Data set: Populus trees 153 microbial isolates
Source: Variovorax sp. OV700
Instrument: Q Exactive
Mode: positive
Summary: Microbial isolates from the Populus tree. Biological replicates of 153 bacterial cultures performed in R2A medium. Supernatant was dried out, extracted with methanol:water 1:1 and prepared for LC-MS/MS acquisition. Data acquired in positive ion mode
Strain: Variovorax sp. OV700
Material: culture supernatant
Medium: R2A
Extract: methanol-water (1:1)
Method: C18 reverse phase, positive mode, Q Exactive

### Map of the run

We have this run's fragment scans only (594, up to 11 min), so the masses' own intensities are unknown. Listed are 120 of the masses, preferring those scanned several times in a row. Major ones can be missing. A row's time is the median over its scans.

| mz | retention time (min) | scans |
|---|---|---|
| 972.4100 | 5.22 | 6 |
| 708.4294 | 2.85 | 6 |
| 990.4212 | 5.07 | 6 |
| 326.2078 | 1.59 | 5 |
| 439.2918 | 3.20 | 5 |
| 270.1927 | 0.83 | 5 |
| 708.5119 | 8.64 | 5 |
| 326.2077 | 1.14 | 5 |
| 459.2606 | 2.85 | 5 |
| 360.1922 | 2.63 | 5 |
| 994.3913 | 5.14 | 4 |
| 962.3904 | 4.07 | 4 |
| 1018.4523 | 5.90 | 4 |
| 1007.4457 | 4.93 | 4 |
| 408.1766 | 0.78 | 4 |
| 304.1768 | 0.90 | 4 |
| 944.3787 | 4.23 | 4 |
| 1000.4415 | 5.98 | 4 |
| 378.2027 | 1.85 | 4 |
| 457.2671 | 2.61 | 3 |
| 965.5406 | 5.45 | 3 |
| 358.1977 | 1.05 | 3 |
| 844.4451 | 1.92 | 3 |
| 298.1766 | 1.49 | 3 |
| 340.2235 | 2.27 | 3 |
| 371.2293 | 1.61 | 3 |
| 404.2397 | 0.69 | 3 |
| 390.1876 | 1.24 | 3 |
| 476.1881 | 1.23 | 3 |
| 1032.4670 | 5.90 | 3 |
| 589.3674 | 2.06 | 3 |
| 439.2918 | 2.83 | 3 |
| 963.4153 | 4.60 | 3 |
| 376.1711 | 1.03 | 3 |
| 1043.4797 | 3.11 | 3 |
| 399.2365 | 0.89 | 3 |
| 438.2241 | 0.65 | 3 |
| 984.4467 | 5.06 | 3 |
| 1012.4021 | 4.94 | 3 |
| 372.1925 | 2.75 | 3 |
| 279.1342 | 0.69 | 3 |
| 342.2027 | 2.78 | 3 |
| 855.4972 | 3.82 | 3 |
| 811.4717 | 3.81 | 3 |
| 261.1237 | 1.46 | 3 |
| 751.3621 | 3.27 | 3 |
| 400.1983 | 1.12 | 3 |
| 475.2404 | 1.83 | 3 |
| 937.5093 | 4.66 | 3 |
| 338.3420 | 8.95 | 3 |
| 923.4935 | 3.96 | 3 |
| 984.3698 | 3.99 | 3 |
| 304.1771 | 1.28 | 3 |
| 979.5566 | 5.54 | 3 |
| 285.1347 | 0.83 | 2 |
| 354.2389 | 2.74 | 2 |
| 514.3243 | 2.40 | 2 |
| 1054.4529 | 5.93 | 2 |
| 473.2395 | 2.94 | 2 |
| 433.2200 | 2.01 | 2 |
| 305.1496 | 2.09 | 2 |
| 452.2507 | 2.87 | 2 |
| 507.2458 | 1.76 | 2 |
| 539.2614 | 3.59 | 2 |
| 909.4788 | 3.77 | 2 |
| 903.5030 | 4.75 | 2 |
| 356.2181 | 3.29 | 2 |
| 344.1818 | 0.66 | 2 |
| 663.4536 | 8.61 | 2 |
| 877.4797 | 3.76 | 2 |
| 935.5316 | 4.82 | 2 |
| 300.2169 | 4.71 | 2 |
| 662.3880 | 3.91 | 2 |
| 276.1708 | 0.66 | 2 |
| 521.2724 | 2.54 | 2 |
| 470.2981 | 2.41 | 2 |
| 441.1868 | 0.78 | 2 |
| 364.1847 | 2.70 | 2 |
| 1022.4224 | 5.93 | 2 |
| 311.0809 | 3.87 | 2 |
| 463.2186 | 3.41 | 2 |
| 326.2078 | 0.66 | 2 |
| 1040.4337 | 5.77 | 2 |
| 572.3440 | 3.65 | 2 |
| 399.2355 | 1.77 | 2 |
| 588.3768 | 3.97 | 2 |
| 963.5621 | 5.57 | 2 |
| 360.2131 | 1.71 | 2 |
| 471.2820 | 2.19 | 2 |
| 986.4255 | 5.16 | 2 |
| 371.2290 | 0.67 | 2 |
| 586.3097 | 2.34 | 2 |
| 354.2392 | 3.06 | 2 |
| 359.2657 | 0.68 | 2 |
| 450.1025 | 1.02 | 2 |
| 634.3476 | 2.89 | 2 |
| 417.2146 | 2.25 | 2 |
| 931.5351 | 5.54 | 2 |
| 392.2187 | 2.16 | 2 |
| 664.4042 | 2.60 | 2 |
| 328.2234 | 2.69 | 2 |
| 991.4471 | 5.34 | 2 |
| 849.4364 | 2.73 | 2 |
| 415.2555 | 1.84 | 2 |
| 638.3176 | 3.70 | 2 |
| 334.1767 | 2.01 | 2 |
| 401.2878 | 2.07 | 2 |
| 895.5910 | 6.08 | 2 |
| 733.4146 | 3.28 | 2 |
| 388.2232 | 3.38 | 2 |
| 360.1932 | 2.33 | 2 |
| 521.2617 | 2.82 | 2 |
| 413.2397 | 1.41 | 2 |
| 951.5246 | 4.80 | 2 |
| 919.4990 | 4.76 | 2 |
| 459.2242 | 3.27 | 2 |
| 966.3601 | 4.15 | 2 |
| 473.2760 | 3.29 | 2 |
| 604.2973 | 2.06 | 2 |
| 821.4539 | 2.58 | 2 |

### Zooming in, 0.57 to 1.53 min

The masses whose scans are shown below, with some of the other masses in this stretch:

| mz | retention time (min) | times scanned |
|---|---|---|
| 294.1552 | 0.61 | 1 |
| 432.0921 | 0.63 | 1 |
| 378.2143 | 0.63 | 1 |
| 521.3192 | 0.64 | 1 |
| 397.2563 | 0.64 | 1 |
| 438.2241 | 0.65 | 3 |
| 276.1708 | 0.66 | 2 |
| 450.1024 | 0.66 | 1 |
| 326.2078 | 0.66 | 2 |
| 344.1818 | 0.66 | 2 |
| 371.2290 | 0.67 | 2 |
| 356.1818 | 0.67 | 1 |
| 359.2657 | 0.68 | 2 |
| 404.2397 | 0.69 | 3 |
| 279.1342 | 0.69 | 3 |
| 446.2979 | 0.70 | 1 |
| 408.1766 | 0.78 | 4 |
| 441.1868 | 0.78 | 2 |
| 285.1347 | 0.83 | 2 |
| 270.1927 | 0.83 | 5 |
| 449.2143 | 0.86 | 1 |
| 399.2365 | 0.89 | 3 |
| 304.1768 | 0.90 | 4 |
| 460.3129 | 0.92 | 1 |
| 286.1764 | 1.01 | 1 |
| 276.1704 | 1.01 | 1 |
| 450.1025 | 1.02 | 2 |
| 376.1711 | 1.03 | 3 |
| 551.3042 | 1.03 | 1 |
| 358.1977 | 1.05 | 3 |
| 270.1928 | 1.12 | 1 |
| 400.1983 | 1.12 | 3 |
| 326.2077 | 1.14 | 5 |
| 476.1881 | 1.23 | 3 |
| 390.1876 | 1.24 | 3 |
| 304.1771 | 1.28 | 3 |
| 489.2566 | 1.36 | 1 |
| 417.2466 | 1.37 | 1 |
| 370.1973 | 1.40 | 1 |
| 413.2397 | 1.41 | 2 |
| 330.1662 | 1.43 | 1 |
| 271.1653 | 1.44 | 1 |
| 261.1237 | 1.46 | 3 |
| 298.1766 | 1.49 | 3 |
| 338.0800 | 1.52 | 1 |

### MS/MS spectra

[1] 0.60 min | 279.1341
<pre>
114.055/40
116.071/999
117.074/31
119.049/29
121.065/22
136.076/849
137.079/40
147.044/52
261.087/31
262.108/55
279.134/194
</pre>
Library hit: tyrosyl-proline; C14H18N2O4; [M+H]+; NC(Cc1ccc(O)cc1)C(=O)N1CCCC1C(=O)O.
Fragment ions:
  m/z 279.134 C14H19N2O4+ (precursor)
  m/z 262.108 C14H16NO4+
  m/z 147.044 C9H7O2+
  m/z 136.076 C8H10NO+ tyrosine immonium
  m/z 121.065 C8H9O+
  m/z 119.049 C8H7O+
  m/z 116.071 C5H10NO2+ from *N1CCCC1C(=O)O
  m/z 114.055 C5H8NO2+ from *N1CCCC1C(=O)O

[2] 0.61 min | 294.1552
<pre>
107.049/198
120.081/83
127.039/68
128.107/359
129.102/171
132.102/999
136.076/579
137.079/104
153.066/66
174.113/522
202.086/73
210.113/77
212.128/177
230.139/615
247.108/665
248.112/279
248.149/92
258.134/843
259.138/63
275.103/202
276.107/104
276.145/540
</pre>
Ion C12H24NO7+, likely [M+H]+ of C12H23NO7; structure open.
Fragment ions:
  m/z 276.145 C12H22NO6+
  m/z 258.134 C12H20NO5+
  m/z 248.149 C11H22NO5+
  m/z 230.139 C11H20NO4+
  m/z 212.128 C11H18NO3+
  m/z 210.113 C11H16NO3+
  m/z 174.113 C8H16NO3+
  m/z 136.076 C8H10NO+
  m/z 132.102 C6H14NO2+
  m/z 128.107 C7H14NO+
  m/z 127.039 C6H7O3+
  m/z 120.081 C8H10N+
  m/z 107.049 C7H7O+

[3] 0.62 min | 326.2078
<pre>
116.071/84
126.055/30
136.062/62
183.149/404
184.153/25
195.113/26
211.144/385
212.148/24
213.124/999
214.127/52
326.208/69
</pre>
Ion C16H28N3O4+, likely [M+H]+ of C16H27N3O4; structure open.
Fragment ions:
  m/z 326.208 C16H28N3O4+ (precursor)
  m/z 213.124 C10H17N2O3+
  m/z 211.144 C11H19N2O2+
  m/z 183.149 C10H19N2O+
  m/z 116.071 C5H10NO2+
Ranked candidates for C16H27N3O4 [M+H]+:
  Ile-Pro-Pro, CCC(C)C(N)C(=O)N1CCCC1C(=O)N1CCCC1C(=O)O (0.47)
  Leu-Pro-Pro, CC(C)CC(N)C(=O)N1CCCC1C(=O)N1CCCC1C(=O)O (0.32)
  something else (0.21)

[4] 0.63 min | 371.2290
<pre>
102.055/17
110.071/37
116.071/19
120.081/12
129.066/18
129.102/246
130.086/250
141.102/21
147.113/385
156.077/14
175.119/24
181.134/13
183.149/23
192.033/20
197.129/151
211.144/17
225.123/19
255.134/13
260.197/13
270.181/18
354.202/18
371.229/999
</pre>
Ion C17H31N4O5+, likely [M+H]+ of C17H30N4O5; structure open.
Fragment ions:
  m/z 371.229 C17H31N4O5+ (precursor)
  m/z 354.202 C17H28N3O5+
  m/z 270.181 C13H24N3O3+
  m/z 225.123 C11H17N2O3+
  m/z 211.144 C11H19N2O2+
  m/z 197.129 C10H17N2O2+
  m/z 183.149 C10H19N2O+
  m/z 175.119 C6H15N4O2+
  m/z 147.113 C6H15N2O2+
  m/z 141.102 C7H13N2O+
  m/z 130.086 C6H12NO2+
  m/z 129.102 C6H13N2O+
  m/z 129.066 C5H9N2O2+
  m/z 116.071 C5H10NO2+
  m/z 110.071 C5H8N3+
  m/z 102.055 C4H8NO2+
Ranked candidates for C17H30N4O5 [M+H]+:
  Pyroglutamylisoleucyllysine, CCC(C)C(NC(=O)C1CCC(=O)N1)C(=O)NC(CCCCN)C(=O)O (0.24)
  PyroGlu-Leu-Lys, CC(C)CC(NC(=O)C1CCC(=O)N1)C(=O)NC(CCCCN)C(=O)O (0.18)
  something else (0.58)

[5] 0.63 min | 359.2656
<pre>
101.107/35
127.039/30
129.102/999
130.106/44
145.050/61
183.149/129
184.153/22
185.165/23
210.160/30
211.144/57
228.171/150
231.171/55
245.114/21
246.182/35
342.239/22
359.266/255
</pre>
The ion is C17H35N4O4+.
Fragment ions:
  m/z 359.266 C17H35N4O4+ (precursor)
  m/z 231.171 C11H23N2O3+
  m/z 228.171 C11H22N3O2+
  m/z 211.144 C11H19N2O2+
  m/z 183.149 C10H19N2O+
  m/z 145.050 C6H9O4+
  m/z 129.102 C6H13N2O+

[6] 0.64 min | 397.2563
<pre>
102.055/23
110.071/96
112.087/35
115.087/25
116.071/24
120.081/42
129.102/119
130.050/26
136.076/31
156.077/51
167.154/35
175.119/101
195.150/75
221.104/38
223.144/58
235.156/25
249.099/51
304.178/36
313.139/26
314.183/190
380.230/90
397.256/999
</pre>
Ion formula probably C18H33N6O4+.
Fragment ions:
  m/z 397.256 C18H33N6O4+ (precursor)
  m/z 380.230 C18H30N5O4+
  m/z 314.183 C13H24N5O4+
  m/z 304.178 C15H22N5O2+
  m/z 235.156 C12H19N4O+
  m/z 223.144 C12H19N2O2+
  m/z 221.104 C10H13N4O2+
  m/z 195.150 C11H19N2O+
  m/z 175.119 C6H15N4O2+
  m/z 167.154 C10H19N2+
  m/z 156.077 C6H10N3O2+
  m/z 136.076 C8H10NO+
  m/z 130.050 C5H8NO3+
  m/z 129.102 C6H13N2O+
  m/z 120.081 C8H10N+
  m/z 116.071 C5H10NO2+
  m/z 115.087 C5H11N2O+
  m/z 112.087 C5H10N3+
  m/z 110.071 C5H8N3+
  m/z 102.055 C4H8NO2+

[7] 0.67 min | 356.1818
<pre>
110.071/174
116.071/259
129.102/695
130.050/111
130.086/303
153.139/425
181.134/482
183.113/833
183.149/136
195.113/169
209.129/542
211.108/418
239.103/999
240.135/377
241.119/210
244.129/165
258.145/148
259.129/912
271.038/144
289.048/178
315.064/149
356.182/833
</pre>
Ion C16H26N3O6+, likely [M+H]+ of C16H25N3O6; structure open.
Fragment ions:
  m/z 356.182 C16H26N3O6+ (precursor)
  m/z 259.129 C11H19N2O5+
  m/z 258.145 C11H20N3O4+
  m/z 244.129 C10H18N3O4+
  m/z 241.119 C11H17N2O4+
  m/z 240.135 C11H18N3O3+
  m/z 239.103 C11H15N2O4+
  m/z 211.108 C10H15N2O3+
  m/z 209.129 C11H17N2O2+
  m/z 195.113 C10H15N2O2+
  m/z 183.149 C10H19N2O+
  m/z 183.113 C9H15N2O2+
  m/z 181.134 C10H17N2O+
  m/z 153.139 C9H17N2+
  m/z 130.086 C6H12NO2+
  m/z 130.050 C5H8NO3+
  m/z 129.102 C6H13N2O+
  m/z 116.071 C5H10NO2+
  m/z 110.071 C5H8N3+

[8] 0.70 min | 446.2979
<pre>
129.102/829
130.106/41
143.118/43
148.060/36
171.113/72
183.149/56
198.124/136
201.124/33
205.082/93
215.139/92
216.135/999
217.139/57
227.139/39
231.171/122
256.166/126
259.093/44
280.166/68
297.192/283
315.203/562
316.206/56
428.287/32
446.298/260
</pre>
Ion C20H40N5O6+, likely [M+H]+ of C20H39N5O6; structure open.
Fragment ions:
  m/z 446.298 C20H40N5O6+ (precursor)
  m/z 315.203 C14H27N4O4+
  m/z 297.192 C14H25N4O3+
  m/z 259.093 C10H15N2O6+
  m/z 256.166 C12H22N3O3+
  m/z 231.171 C11H23N2O3+
  m/z 216.135 C9H18N3O3+
  m/z 215.139 C10H19N2O3+
  m/z 205.082 C7H13N2O5+
  m/z 198.124 C9H16N3O2+
  m/z 183.149 C10H19N2O+
  m/z 171.113 C8H15N2O2+
  m/z 143.118 C7H15N2O+
  m/z 129.102 C6H13N2O+

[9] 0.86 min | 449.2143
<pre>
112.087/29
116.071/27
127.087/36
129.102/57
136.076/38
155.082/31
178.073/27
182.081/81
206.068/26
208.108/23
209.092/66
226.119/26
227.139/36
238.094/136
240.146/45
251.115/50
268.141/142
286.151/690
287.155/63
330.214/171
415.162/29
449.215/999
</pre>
Ion C20H29N6O6+, likely [M+H]+ of C20H28N6O6; structure open.
Fragment ions:
  m/z 449.215 C20H29N6O6+ (precursor)
  m/z 286.151 C11H20N5O4+
  m/z 268.141 C11H18N5O3+
  m/z 251.115 C11H15N4O3+
  m/z 240.146 C10H18N5O2+
  m/z 238.094 C9H12N5O3+
  m/z 227.139 C11H19N2O3+
  m/z 209.092 C10H13N2O3+
  m/z 182.081 C9H12NO3+
  m/z 155.082 C7H11N2O2+
  m/z 136.076 C8H10NO+
  m/z 129.102 C6H13N2O+
  m/z 127.087 C6H11N2O+
  m/z 112.087 C5H10N3+

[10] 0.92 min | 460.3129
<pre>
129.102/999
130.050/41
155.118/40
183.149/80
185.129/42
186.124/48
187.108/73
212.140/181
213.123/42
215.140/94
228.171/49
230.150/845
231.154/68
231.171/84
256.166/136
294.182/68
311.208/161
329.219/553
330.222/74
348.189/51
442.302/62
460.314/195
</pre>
Ion C21H42N5O6+, likely [M+H]+ of C21H41N5O6; structure open.
Fragment ions:
  m/z 460.314 C21H42N5O6+ (precursor)
  m/z 442.302 C21H40N5O5+
  m/z 348.189 C13H26N5O6+
  m/z 329.219 C15H29N4O4+
  m/z 311.208 C15H27N4O3+
  m/z 256.166 C12H22N3O3+
  m/z 231.171 C11H23N2O3+
  m/z 230.150 C10H20N3O3+
  m/z 228.171 C11H22N3O2+
  m/z 215.140 C10H19N2O3+
  m/z 213.123 C10H17N2O3+
  m/z 212.140 C10H18N3O2+
  m/z 187.108 C8H15N2O3+
  m/z 186.124 C8H16N3O2+
  m/z 185.129 C9H17N2O2+
  m/z 183.149 C10H19N2O+
  m/z 155.118 C8H15N2O+
  m/z 130.050 C5H8NO3+
  m/z 129.102 C6H13N2O+

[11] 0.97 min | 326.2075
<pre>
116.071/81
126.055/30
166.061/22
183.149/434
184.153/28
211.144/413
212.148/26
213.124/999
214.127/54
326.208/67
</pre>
Ion C16H28N3O4+, likely [M+H]+ of C16H27N3O4; structure open.
Fragment ions:
  m/z 326.208 C16H28N3O4+ (precursor)
  m/z 213.124 C10H17N2O3+
  m/z 211.144 C11H19N2O2+
  m/z 183.149 C10H19N2O+
  m/z 116.071 C5H10NO2+
Ranked candidates for C16H27N3O4 [M+H]+:
  Ile-Pro-Pro, CCC(C)C(N)C(=O)N1CCCC1C(=O)N1CCCC1C(=O)O (0.47)
  Leu-Pro-Pro, CC(C)CC(N)C(=O)N1CCCC1C(=O)N1CCCC1C(=O)O (0.32)
  something else (0.21)

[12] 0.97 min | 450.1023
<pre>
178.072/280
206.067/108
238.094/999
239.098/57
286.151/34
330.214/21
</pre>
Ion C14H21N5O10P+, likely [M+H]+ of C14H20N5O10P; structure open.
Fragment ions:
  m/z 238.094 C9H12N5O3+
  m/z 206.067 C8H8N5O2+
  m/z 178.072 C7H8N5O+

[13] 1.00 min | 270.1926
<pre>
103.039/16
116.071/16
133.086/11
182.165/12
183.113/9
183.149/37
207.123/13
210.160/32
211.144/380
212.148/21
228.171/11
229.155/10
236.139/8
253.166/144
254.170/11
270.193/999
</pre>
Ion C12H24N5O2+, likely [M+H]+ of C12H23N5O2; structure open.
Fragment ions:
  m/z 270.193 C12H24N5O2+ (precursor)
  m/z 253.166 C12H21N4O2+
  m/z 211.144 C11H19N2O2+
  m/z 210.160 C11H20N3O+
  m/z 183.149 C10H19N2O+
  m/z 116.071 C5H10NO2+
Ranked candidates for C12H23N5O2 [M+H]+:
  cyclo(L-Leu-Arg), CC(C)CC1NC(=O)C(CCCNC(=N)N)NC1=O (0.42)
  CCC(C)C1NC(=O)C(CCCNC(=N)N)NC1=O (in silico) (0.04)
  something else (0.54)

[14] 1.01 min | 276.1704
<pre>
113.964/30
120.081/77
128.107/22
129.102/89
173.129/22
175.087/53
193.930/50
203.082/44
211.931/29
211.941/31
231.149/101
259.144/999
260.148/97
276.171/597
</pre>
Ion C15H22N3O2+, likely [M+H]+ of C15H21N3O2; structure open.
Fragment ions:
  m/z 276.171 C15H22N3O2+ (precursor)
  m/z 259.144 C15H19N2O2+
  m/z 231.149 C14H19N2O+
  m/z 203.082 C11H11N2O2+
  m/z 175.087 C10H11N2O+
  m/z 129.102 C6H13N2O+
  m/z 120.081 C8H10N+
Ranked candidates for C15H21N3O2 [M+H]+:
  3-(4-aminobutyl)-6-benzylpiperazine-2,5-dione, NCCCCC1NC(=O)C(Cc2ccccc2)NC1=O (0.39)
  something else (0.61)

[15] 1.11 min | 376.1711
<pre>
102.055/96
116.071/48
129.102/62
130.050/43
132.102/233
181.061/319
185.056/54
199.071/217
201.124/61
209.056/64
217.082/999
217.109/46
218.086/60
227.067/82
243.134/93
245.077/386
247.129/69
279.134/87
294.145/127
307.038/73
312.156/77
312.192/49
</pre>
Ion C15H26N3O8+, likely [M+H]+ of C15H25N3O8; structure open.
Fragment ions:
  m/z 312.156 C14H22N3O5+
  m/z 294.145 C14H20N3O4+
  m/z 279.134 C14H19N2O4+
  m/z 247.129 C10H19N2O5+
  m/z 245.077 C9H13N2O6+
  m/z 243.134 C11H19N2O4+
  m/z 227.067 C9H11N2O5+
  m/z 217.082 C8H13N2O5+
  m/z 201.124 C9H17N2O3+
  m/z 199.071 C8H11N2O4+
  m/z 185.056 C7H9N2O4+
  m/z 181.061 C8H9N2O3+
  m/z 132.102 C6H14NO2+
  m/z 130.050 C5H8NO3+
  m/z 129.102 C6H13N2O+
  m/z 116.071 C5H10NO2+
  m/z 102.055 C4H8NO2+

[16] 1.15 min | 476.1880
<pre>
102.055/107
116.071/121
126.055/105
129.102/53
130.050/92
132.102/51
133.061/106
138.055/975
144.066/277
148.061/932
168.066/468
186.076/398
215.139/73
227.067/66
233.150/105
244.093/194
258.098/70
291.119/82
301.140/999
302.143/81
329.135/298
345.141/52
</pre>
Level 3: C19H29N3O11 | [M+H]+ | (anNAM)-Ae or isomer | C(CCC(=O)O)(NC(=O)C(C)NC(=O)C(C)OC1C(O)C2COC(O2)C1NC(C)=O)C(=O)O.
Fragment ions:
  m/z 329.135 C14H21N2O7+
  m/z 301.140 C13H21N2O6+
  m/z 258.098 C11H16NO6+
  m/z 186.076 C8H12NO4+
  m/z 168.066 C8H10NO3+
  m/z 148.061 C5H10NO4+
  m/z 144.066 C6H10NO3+
  m/z 138.055 C7H8NO2+
  m/z 130.050 C5H8NO3+
  m/z 129.102 C6H13N2O+
  m/z 126.055 C6H8NO2+
  m/z 116.071 C5H10NO2+
  m/z 102.055 C4H8NO2+

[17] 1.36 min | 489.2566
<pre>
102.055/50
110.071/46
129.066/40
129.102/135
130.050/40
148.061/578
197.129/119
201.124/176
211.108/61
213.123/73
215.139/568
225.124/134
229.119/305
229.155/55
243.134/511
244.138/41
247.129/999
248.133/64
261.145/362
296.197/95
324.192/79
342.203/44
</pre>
Ion C21H37N4O9+, likely [M+H]+ of C21H36N4O9; structure open. Likely class: Polypeptides.
Fragment ions:
  m/z 342.203 C16H28N3O5+
  m/z 324.192 C16H26N3O4+
  m/z 296.197 C15H26N3O3+
  m/z 261.145 C11H21N2O5+
  m/z 247.129 C10H19N2O5+
  m/z 243.134 C11H19N2O4+
  m/z 229.155 C11H21N2O3+
  m/z 229.119 C10H17N2O4+
  m/z 225.124 C11H17N2O3+
  m/z 215.139 C10H19N2O3+
  m/z 213.123 C10H17N2O3+
  m/z 211.108 C10H15N2O3+
  m/z 201.124 C9H17N2O3+
  m/z 197.129 C10H17N2O2+
  m/z 148.061 C5H10NO4+
  m/z 129.102 C6H13N2O+
  m/z 129.066 C5H9N2O2+
  m/z 110.071 C5H8N3+
  m/z 102.055 C4H8NO2+

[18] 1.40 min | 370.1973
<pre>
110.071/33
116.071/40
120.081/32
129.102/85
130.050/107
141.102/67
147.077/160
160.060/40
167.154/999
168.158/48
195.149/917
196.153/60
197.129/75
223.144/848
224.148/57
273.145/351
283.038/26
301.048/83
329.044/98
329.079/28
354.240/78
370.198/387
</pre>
Ion C17H28N3O6+, likely [M+H]+ of C17H27N3O6; structure open.
Fragment ions:
  m/z 370.198 C17H28N3O6+ (precursor)
  m/z 273.145 C12H21N2O5+
  m/z 223.144 C12H19N2O2+
  m/z 197.129 C10H17N2O2+
  m/z 195.149 C11H19N2O+
  m/z 167.154 C10H19N2+
  m/z 147.077 C5H11N2O3+
  m/z 141.102 C7H13N2O+
  m/z 130.050 C5H8NO3+
  m/z 129.102 C6H13N2O+
  m/z 116.071 C5H10NO2+

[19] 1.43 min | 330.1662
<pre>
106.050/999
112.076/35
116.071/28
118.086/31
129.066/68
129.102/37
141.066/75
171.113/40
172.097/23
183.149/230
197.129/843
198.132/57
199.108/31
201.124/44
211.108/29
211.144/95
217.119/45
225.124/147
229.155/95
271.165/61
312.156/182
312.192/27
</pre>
Ion C14H24N3O6+, likely [M+H]+ of C14H23N3O6; structure open.
Fragment ions:
  m/z 312.156 C14H22N3O5+
  m/z 271.165 C13H23N2O4+
  m/z 229.155 C11H21N2O3+
  m/z 225.124 C11H17N2O3+
  m/z 217.119 C9H17N2O4+
  m/z 211.144 C11H19N2O2+
  m/z 201.124 C9H17N2O3+
  m/z 197.129 C10H17N2O2+
  m/z 183.149 C10H19N2O+
  m/z 171.113 C8H15N2O2+
  m/z 141.066 C6H9N2O2+
  m/z 129.066 C5H9N2O2+
  m/z 106.050 C3H8NO3+

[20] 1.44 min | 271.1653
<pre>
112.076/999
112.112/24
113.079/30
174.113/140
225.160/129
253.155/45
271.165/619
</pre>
Ion C13H23N2O4+, likely [M+H]+ of C13H22N2O4; structure open.
Fragment ions:
  m/z 271.165 C13H23N2O4+ (precursor)
  m/z 253.155 C13H21N2O3+
  m/z 225.160 C12H21N2O2+
  m/z 174.113 C8H16NO3+
  m/z 112.076 C6H10NO+

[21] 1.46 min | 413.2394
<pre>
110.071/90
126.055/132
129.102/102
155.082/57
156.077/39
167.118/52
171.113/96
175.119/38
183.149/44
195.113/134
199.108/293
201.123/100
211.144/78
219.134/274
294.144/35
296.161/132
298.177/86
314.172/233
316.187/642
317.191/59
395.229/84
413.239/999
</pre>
Ion C19H33N4O6+, likely [M+H]+ of C19H32N4O6; structure open. Likely class: Polypeptides.
Fragment ions:
  m/z 413.239 C19H33N4O6+ (precursor)
  m/z 395.229 C19H31N4O5+
  m/z 316.187 C14H26N3O5+
  m/z 314.172 C14H24N3O5+
  m/z 298.177 C14H24N3O4+
  m/z 296.161 C14H22N3O4+
  m/z 294.144 C14H20N3O4+
  m/z 219.134 C9H19N2O4+
  m/z 211.144 C11H19N2O2+
  m/z 201.123 C9H17N2O3+
  m/z 199.108 C9H15N2O3+
  m/z 195.113 C10H15N2O2+
  m/z 183.149 C10H19N2O+
  m/z 175.119 C6H15N4O2+
  m/z 171.113 C8H15N2O2+
  m/z 167.118 C9H15N2O+
  m/z 156.077 C6H10N3O2+
  m/z 155.082 C7H11N2O2+
  m/z 129.102 C6H13N2O+
  m/z 126.055 C6H8NO2+
  m/z 110.071 C5H8N3+
Ranked candidates for C19H32N4O6 [M+H]+:
  CC(C)C(NC(=O)C(NC(=O)C1CCCN1C(=O)C1CCCN1)C(C)O)C(=O)O (in silico) (0.20)
  something else (0.80)

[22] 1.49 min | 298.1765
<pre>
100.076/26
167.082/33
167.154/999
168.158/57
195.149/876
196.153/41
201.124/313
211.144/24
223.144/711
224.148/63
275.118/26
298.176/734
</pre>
Ion formula probably C14H24N3O4+.
Fragment ions:
  m/z 298.176 C14H24N3O4+ (precursor)
  m/z 223.144 C12H19N2O2+
  m/z 201.124 C9H17N2O3+
  m/z 195.149 C11H19N2O+
  m/z 167.154 C10H19N2+

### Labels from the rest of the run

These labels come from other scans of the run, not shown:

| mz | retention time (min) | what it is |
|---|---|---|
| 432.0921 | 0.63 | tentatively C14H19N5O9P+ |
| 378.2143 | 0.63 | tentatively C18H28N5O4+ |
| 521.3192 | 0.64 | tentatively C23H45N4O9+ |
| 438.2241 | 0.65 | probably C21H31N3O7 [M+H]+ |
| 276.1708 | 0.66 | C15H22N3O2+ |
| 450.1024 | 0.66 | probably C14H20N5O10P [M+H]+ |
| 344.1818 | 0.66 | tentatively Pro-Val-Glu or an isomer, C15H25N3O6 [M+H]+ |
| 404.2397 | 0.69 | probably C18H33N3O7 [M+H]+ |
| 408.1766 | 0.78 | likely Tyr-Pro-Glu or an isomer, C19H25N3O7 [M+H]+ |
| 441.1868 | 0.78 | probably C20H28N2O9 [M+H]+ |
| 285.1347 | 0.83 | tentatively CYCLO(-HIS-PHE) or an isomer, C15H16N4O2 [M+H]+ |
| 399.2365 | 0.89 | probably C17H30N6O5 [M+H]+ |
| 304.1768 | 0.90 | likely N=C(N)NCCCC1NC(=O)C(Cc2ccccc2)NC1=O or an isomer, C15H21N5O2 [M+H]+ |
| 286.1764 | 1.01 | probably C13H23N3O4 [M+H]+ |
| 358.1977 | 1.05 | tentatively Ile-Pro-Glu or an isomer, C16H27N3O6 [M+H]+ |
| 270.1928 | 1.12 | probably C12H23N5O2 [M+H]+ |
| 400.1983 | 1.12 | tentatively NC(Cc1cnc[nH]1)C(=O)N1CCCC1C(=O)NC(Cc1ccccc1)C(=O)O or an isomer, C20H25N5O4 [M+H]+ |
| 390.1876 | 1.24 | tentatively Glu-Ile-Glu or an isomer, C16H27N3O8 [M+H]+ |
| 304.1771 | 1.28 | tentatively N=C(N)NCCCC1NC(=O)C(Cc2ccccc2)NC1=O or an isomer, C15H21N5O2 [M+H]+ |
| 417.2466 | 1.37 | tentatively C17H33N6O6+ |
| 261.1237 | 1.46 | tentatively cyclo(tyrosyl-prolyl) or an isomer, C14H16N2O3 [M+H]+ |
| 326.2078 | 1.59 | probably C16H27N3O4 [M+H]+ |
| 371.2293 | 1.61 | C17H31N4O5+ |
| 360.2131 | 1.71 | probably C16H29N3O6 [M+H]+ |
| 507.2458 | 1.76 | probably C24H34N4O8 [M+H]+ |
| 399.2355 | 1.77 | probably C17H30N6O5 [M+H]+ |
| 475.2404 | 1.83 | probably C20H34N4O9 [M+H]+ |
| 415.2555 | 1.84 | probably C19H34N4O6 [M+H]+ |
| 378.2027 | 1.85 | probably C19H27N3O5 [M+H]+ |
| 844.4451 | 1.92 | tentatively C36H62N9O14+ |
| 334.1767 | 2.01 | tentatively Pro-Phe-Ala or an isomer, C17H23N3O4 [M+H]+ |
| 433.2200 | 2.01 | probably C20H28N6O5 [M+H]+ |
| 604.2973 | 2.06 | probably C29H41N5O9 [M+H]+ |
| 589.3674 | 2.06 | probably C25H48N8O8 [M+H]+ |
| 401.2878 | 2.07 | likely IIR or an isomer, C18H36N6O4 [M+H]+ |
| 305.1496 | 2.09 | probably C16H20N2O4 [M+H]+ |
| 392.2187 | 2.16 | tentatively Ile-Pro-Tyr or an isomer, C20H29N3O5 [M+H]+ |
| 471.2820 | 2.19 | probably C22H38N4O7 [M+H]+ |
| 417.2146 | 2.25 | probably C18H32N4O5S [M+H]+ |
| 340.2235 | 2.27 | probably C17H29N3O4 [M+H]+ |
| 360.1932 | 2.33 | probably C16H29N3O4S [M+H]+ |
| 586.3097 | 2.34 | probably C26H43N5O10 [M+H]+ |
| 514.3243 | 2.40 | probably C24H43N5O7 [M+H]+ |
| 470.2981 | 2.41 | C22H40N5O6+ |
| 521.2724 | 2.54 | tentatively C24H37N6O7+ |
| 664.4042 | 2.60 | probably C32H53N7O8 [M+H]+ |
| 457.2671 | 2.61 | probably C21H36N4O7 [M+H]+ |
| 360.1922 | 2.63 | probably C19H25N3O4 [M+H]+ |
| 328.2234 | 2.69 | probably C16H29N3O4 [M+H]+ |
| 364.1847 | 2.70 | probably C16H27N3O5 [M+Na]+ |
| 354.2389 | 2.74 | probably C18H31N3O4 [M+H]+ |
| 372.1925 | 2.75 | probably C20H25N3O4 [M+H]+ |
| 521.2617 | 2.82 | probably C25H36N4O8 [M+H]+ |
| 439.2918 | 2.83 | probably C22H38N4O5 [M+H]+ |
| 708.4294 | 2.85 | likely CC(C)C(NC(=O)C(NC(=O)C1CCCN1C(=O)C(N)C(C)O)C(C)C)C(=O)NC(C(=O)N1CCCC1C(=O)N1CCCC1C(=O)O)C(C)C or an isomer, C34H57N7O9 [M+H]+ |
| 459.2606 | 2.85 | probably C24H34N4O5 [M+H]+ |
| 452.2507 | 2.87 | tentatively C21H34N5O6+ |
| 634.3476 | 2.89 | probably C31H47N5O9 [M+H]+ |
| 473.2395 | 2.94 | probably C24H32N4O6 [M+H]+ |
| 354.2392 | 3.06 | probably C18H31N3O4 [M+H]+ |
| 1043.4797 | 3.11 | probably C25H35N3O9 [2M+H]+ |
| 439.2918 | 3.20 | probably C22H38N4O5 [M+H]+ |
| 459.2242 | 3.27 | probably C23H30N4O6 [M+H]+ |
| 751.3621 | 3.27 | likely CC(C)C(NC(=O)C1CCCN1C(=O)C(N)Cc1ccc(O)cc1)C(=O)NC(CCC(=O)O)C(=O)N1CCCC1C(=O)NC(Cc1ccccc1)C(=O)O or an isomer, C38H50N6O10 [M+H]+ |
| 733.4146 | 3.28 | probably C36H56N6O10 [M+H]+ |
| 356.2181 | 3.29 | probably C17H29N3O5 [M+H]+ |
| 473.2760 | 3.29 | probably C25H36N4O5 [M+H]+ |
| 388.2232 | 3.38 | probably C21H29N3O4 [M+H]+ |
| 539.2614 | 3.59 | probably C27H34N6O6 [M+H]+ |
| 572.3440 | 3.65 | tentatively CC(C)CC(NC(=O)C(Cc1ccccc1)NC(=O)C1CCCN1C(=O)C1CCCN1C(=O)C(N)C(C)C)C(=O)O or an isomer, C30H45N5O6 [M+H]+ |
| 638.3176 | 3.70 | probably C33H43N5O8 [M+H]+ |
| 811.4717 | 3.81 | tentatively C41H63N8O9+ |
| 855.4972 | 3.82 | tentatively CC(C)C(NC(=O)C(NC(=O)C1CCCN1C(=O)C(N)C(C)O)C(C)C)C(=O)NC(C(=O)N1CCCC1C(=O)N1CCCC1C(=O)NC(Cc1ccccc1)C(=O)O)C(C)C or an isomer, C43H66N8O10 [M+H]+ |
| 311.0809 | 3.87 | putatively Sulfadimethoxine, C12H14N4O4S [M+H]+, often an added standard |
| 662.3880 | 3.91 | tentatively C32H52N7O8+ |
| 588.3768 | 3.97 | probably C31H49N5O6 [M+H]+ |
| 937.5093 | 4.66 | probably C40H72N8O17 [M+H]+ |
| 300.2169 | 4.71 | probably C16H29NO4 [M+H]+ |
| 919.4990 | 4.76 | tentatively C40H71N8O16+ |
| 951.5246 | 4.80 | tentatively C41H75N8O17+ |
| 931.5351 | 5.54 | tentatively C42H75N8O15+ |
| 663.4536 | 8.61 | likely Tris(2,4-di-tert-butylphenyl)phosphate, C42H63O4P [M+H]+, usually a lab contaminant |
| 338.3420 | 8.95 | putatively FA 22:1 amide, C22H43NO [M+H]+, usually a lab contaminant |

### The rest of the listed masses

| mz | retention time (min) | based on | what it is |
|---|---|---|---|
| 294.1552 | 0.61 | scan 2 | probably C12H23NO7 [M+H]+ |
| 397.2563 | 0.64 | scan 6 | tentatively C18H33N6O4+ |
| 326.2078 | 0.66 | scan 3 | probably C16H27N3O4 [M+H]+ |
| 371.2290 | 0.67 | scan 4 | probably C17H30N4O5 [M+H]+ |
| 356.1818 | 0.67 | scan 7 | probably C16H25N3O6 [M+H]+ |
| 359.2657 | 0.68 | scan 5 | C17H35N4O4+ |
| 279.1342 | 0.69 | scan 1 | putatively tyrosyl-proline, C14H18N2O4 [M+H]+ |
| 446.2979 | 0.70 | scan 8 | probably C20H39N5O6 [M+H]+ |
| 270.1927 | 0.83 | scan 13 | probably C12H23N5O2 [M+H]+ |
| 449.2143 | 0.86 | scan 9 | probably C20H28N6O6 [M+H]+ |
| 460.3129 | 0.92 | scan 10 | probably C21H41N5O6 [M+H]+ |
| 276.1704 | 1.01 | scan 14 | probably C15H21N3O2 [M+H]+ |
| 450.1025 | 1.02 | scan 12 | probably C14H20N5O10P [M+H]+ |
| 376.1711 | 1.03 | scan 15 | probably C15H25N3O8 [M+H]+ |
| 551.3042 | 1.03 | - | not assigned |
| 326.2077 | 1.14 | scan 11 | probably C16H27N3O4 [M+H]+ |
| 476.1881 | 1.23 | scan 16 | tentatively (anNAM)-Ae or an isomer, C19H29N3O11 [M+H]+ |
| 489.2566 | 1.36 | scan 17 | probably C21H36N4O9 [M+H]+ |
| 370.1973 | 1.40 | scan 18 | probably C17H27N3O6 [M+H]+ |
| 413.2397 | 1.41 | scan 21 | probably C19H32N4O6 [M+H]+ |
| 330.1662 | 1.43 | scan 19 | probably C14H23N3O6 [M+H]+ |
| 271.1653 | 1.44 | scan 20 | probably C13H22N2O4 [M+H]+ |
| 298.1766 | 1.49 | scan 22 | tentatively C14H24N3O4+ |
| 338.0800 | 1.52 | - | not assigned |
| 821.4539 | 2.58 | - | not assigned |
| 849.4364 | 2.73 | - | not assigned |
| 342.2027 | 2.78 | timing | probably [M+H]+ of the molecule that gives 364.1847 (C16H27N3O5) |
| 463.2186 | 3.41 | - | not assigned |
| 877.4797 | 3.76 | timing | probably [M+Na]+ of the molecule that gives 855.4972 (C43H66N8O10) |
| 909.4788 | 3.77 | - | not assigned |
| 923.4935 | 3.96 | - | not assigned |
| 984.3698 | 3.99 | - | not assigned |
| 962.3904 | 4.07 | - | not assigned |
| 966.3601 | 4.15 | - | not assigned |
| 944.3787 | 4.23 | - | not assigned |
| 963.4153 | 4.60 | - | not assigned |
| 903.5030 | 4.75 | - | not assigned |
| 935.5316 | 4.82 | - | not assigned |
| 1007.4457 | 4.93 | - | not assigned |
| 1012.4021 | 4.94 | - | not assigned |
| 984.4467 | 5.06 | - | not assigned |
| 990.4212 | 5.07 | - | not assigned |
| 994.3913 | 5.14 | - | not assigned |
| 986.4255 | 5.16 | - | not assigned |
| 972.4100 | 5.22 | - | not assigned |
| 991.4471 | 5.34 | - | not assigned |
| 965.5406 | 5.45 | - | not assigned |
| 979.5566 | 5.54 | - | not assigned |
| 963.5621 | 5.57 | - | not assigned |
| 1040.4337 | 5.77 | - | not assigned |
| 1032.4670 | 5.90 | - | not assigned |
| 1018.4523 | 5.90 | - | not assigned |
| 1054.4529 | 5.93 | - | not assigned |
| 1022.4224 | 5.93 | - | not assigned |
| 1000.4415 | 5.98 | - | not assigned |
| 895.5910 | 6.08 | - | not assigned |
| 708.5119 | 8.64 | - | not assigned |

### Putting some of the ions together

- At 2.70 min, 2 masses probably come from one molecule, C16H27N3O5: 364.1847 [M+Na]+ and 342.2027 [M+H]+.
- At 3.82 min, 2 masses probably come from one molecule, tentatively CC(C)C(NC(=O)C(NC(=O)C1CCCN1C(=O)C(N)C(C)O)C(C)C)C(=O)NC(C(=O)N1CCCC1C(=O)N1CCCC1C(=O)NC(Cc1ccccc1)C(=O)O)C(C)C or an isomer (C43H66N8O10): 855.4972 [M+H]+ and 877.4797 [M+Na]+.